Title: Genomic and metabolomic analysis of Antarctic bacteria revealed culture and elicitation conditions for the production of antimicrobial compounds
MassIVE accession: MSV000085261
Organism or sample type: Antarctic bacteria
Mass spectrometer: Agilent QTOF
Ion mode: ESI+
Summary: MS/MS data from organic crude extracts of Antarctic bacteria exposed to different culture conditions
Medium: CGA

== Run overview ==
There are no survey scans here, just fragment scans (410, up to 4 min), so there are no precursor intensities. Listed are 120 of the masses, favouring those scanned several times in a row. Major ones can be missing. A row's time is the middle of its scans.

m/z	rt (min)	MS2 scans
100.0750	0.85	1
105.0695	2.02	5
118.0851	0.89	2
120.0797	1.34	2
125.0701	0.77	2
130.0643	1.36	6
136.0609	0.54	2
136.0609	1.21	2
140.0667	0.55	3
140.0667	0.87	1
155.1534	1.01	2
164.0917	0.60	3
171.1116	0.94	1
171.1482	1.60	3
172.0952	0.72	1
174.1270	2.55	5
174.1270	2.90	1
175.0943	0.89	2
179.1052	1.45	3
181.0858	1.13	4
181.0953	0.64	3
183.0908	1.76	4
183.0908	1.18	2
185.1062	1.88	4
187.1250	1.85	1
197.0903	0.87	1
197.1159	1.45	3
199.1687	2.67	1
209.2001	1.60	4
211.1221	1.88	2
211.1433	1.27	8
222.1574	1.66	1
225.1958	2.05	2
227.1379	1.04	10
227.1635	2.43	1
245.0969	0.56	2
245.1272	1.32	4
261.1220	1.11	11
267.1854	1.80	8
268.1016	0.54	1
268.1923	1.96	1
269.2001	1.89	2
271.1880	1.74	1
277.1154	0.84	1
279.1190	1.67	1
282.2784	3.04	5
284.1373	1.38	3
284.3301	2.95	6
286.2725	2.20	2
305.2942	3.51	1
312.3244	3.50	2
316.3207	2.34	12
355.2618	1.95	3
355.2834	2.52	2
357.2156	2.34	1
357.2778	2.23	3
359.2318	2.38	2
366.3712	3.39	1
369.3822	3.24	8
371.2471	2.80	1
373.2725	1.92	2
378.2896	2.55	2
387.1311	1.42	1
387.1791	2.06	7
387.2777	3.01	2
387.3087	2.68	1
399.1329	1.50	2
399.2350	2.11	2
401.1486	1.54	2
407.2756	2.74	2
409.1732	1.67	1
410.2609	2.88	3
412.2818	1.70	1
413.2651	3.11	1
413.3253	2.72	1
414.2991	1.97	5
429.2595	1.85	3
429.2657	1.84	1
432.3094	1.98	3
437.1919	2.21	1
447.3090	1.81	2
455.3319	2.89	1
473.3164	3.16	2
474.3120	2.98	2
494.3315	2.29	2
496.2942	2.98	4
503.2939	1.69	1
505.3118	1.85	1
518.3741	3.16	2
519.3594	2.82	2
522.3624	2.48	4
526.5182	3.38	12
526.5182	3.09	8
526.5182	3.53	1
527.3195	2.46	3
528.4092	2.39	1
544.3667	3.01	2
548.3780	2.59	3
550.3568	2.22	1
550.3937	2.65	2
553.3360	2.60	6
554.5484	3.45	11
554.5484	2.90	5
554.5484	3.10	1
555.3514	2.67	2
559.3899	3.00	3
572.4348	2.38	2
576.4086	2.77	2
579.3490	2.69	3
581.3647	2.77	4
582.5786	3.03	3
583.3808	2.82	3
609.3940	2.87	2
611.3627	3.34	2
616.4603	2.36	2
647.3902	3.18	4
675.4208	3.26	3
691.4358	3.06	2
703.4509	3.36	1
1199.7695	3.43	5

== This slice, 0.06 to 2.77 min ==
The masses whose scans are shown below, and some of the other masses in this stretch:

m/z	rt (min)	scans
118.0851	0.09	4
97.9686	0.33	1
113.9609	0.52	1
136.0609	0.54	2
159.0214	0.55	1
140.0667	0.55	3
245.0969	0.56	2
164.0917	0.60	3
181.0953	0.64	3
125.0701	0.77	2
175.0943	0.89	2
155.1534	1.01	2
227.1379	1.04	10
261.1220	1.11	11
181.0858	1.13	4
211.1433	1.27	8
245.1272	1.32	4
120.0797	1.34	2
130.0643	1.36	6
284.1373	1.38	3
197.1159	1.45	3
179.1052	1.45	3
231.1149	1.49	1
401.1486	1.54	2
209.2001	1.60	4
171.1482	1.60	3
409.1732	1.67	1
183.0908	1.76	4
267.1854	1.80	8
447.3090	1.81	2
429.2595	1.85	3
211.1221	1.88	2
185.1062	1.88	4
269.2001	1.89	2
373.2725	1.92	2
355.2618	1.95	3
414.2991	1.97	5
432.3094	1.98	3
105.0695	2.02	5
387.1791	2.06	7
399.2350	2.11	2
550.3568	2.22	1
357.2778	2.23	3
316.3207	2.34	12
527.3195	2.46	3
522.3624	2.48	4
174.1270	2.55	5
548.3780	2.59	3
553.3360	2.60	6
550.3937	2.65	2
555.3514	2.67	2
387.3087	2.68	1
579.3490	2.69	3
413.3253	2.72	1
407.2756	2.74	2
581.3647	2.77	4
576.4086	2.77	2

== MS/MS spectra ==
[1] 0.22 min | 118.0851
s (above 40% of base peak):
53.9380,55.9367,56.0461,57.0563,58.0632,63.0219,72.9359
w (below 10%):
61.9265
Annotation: Best ion formula, uncertain: C5H12NO2+. Much of the strong signal is not assigned to this ion.

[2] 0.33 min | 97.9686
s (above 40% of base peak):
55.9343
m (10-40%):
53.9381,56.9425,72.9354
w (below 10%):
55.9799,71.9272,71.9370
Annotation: Likely inorganic or metal-containing ion.

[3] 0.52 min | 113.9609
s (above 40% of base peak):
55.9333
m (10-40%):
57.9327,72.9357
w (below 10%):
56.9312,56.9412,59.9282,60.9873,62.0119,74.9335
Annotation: Likely inorganic or metal-containing ion.

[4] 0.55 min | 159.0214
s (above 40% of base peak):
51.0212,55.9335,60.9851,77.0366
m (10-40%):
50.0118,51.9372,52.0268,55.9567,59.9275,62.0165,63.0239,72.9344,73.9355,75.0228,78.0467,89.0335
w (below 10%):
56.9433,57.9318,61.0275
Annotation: Likely inorganic or metal-containing ion.

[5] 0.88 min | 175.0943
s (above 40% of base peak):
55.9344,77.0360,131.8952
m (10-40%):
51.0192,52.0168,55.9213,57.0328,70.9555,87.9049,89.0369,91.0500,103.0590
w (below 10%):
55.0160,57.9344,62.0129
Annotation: Small ions: 57.0328 C3H5O+, 52.0168 C3H2N+. No formula scored well. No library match.

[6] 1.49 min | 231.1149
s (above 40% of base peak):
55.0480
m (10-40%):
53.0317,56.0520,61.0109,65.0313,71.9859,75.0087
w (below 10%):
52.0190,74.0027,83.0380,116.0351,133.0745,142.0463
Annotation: Best ion formula, uncertain: C16H16Na+. This ion alone may not settle the call. Much of the strong signal is not assigned to this ion.

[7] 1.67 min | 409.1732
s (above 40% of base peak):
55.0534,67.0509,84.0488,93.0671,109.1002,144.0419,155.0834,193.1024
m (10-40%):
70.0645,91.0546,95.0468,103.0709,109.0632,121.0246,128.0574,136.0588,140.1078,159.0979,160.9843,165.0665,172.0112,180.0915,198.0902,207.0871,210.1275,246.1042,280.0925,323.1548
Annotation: Small ions: 140.1078 C8H14NO+, 91.0546 C7H7+, 70.0645 C4H8N+, 55.0534 C4H7+. No formula scored well. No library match.

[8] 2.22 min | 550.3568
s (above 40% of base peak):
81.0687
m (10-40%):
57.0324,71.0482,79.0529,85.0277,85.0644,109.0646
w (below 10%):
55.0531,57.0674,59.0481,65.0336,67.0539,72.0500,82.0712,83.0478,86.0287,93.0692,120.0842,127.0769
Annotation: Best ion formula, uncertain: C27H52NO10+.
Assigned peaks: 55.0531 = C4H7+; 57.0324 = C3H5O+; 59.0481 = C3H7O+; 67.0539 = C5H7+; 71.0482 = C4H7O+; 79.0529 = C6H7+; 81.0687 = C6H9+; 83.0478 = C5H7O+; 85.0277 = C4H5O2+; 85.0644 = C5H9O+; 109.0646 = C7H9O+

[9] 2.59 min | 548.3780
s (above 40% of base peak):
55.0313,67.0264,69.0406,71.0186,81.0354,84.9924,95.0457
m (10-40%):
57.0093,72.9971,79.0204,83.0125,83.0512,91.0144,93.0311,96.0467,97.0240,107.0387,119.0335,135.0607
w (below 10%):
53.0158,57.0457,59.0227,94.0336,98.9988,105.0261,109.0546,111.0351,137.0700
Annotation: Best ion formula, uncertain: C28H54NO9+. A better scan would help confirm this. Much of the strong signal is not assigned to this ion.

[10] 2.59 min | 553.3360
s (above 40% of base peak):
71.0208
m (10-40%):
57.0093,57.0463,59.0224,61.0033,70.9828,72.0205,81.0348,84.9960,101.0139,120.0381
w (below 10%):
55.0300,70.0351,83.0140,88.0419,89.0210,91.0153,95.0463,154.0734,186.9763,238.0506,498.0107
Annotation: Best ion formula, uncertain: C28H50NaO9+. This ion alone may not settle the call. Much of the strong signal is not assigned to this ion.

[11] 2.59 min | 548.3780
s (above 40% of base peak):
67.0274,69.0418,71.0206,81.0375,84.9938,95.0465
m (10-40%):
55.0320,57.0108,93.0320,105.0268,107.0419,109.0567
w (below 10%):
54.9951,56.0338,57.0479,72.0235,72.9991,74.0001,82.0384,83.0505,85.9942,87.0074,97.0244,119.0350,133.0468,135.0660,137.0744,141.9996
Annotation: Best ion formula, uncertain: C28H54NO9+. A better scan would help confirm this. Much of the strong signal is not assigned to this ion.

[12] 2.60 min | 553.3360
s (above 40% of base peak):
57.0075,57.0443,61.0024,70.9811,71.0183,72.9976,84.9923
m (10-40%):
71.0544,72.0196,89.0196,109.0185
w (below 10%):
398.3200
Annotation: Best ion formula, uncertain: C28H50NaO9+. This ion alone may not settle the call. Much of the strong signal is not assigned to this ion.

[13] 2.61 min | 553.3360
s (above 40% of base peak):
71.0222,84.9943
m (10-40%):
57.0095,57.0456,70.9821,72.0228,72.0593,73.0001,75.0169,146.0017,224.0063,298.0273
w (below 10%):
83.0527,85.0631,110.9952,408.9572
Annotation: Best ion formula, uncertain: C28H50NaO9+. This ion alone may not settle the call. Much of the strong signal is not assigned to this ion.

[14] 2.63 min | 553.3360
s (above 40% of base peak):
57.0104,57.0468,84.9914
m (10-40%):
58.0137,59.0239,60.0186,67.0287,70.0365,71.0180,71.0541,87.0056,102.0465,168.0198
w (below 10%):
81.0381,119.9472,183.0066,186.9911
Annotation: Best ion formula, uncertain: C28H50NaO9+. This ion alone may not settle the call. Much of the strong signal is not assigned to this ion.

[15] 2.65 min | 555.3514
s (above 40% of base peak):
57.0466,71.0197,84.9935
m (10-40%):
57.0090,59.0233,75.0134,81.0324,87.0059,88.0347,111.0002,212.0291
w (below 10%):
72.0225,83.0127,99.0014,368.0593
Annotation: Best ion formula, uncertain: C28H52NaO9+. This ion alone may not settle the call. Much of the strong signal is not assigned to this ion.

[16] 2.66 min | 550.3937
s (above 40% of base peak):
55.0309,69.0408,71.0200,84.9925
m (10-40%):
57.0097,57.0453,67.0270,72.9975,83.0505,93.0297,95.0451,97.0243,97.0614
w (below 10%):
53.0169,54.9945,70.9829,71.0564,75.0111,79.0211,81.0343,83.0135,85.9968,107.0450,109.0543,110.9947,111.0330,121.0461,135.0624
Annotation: The ion is C28H56NO9+. A better scan would help confirm this. Much of the strong signal is not assigned to this ion.

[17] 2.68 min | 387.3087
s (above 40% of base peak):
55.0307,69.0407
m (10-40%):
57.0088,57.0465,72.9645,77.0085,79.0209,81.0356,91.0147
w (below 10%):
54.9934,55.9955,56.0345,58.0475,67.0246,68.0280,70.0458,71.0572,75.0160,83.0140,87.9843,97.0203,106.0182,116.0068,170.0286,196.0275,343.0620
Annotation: The ion is C22H43O5+. A better scan would help confirm this. Much of the strong signal is not assigned to this ion.

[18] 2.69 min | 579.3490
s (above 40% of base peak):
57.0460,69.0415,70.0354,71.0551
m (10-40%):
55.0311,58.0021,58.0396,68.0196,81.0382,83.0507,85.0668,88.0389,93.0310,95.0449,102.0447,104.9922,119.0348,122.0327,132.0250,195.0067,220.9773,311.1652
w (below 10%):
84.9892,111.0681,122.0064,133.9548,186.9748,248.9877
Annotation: Best ion formula, uncertain: C32H51O9+. A better scan would help confirm this. Much of the strong signal is not assigned to this ion.

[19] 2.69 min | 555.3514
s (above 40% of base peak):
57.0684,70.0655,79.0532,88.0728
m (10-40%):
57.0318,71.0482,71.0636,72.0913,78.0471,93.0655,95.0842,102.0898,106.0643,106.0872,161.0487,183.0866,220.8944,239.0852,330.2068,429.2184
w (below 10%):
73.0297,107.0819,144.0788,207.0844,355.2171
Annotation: Small ions: 106.0872 C4H12NO2+, 70.0655 C4H8N+, 57.0684 C4H9+, 57.0318 C3H5O+. No formula scored well. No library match.

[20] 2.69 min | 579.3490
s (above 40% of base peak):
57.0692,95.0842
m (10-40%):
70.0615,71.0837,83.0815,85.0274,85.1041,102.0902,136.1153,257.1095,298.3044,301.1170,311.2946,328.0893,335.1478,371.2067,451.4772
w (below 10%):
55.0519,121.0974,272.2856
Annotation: Best ion formula, uncertain: C32H51O9+. A better scan would help confirm this.
Assigned peaks: 57.0692 = C4H9+; 71.0837 = C5H11+; 85.0274 = C4H5O2+; 95.0842 = C7H11+; 311.2946 = C20H39O2+; 335.1478 = C18H23O6+; 371.2067 = C19H31O7+

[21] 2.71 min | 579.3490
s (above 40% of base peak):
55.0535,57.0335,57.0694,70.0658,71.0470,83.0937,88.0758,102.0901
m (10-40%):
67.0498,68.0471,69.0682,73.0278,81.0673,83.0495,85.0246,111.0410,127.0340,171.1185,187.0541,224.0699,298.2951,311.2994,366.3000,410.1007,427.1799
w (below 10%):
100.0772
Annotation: Small ions: 88.0758 C4H10NO+, 73.0278 C3H5O2+, 70.0658 C4H8N+, 69.0682 C5H9+, 57.0694 C4H9+, 57.0335 C3H5O+, 55.0535 C4H7+. No formula scored well. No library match.

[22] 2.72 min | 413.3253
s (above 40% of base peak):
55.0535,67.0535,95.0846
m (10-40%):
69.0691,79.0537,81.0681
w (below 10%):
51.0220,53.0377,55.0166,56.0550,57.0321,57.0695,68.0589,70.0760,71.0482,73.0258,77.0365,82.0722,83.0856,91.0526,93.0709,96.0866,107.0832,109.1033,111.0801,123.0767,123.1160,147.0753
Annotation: C24H45O5+; most likely C24H44O5 as [M+H]+. No structure assigned.
Assigned peaks: 55.0166 = C3H3O+; 55.0535 = C4H7+; 57.0695 = C4H9+; 67.0535 = C5H7+; 69.0691 = C5H9+; 79.0537 = C6H7+; 81.0681 = C6H9+; 83.0856 = C6H11+; 91.0526 = C7H7+; 93.0709 = C7H9+; 95.0846 = C7H11+; 111.0801 = C7H11O+

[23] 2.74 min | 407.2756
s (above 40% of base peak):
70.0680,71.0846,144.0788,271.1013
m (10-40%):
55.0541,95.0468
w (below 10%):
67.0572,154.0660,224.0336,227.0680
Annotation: Small ions: 71.0846 C5H11+, 55.0541 C4H7+. No formula scored well. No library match.

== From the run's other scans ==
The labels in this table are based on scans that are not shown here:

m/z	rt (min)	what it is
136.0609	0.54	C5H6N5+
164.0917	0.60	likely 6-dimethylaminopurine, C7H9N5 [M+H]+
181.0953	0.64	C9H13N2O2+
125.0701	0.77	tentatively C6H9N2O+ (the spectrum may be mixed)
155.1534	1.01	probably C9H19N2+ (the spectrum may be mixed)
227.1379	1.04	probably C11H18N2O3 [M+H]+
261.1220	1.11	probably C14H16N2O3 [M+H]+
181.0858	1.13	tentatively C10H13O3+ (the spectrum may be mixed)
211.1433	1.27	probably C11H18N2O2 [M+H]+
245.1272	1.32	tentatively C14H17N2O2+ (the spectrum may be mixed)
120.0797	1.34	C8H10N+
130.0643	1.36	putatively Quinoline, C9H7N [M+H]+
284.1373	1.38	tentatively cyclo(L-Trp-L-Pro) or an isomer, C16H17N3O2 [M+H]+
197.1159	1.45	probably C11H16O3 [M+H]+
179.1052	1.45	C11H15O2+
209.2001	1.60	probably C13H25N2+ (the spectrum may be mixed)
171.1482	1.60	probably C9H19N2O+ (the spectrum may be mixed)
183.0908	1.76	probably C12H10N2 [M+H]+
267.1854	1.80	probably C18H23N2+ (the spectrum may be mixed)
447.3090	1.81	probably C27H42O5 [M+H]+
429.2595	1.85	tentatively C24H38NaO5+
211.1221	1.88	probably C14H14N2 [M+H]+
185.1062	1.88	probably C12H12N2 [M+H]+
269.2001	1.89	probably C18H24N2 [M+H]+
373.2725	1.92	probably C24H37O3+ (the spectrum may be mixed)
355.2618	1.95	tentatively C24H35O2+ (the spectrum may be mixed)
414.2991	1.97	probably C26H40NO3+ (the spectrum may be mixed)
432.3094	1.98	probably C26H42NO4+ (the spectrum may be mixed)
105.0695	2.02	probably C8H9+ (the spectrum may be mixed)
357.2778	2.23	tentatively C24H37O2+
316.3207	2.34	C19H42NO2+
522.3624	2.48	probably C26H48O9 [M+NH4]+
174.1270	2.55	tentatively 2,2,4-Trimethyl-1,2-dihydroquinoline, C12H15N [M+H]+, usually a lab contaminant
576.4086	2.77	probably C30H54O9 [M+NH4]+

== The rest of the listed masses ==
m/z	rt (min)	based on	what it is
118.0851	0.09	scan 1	tentatively C5H12NO2+ (the spectrum may be mixed)
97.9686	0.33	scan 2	probably an inorganic or metal-containing ion
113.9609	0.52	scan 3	probably an inorganic or metal-containing ion
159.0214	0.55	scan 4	probably an inorganic or metal-containing ion
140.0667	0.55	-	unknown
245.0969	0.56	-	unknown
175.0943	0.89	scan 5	unknown
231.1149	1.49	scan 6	tentatively C16H16Na+ (the spectrum may be mixed)
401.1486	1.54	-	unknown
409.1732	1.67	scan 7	unknown
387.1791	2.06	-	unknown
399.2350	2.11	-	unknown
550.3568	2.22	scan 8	tentatively C27H52NO10+
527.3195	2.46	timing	probably [M+Na]+ of the molecule that gives 522.3624 (C26H48O9)
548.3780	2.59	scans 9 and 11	tentatively C28H54NO9+ (the spectrum may be mixed)
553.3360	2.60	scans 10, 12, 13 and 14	tentatively C28H50NaO9+ (the spectrum may be mixed)
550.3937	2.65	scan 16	probably C28H56NO9+ (the spectrum may be mixed)
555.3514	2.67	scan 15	tentatively C28H52NaO9+ (the spectrum may be mixed)
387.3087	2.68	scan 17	probably C22H43O5+ (the spectrum may be mixed)
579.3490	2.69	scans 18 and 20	tentatively C32H51O9+ (the spectrum may be mixed)
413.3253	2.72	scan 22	probably C24H44O5 [M+H]+
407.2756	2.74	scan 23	unknown
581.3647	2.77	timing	probably [M+Na]+ of the molecule that gives 576.4086 (C30H54O9)

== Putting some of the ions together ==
- At 2.48 min, 2 masses probably come from one molecule, C26H48O9: 522.3624 [M+NH4]+ and 527.3195 [M+Na]+.
- At 2.77 min, 2 masses probably come from one molecule, C30H54O9: 576.4086 [M+NH4]+ and 581.3647 [M+Na]+.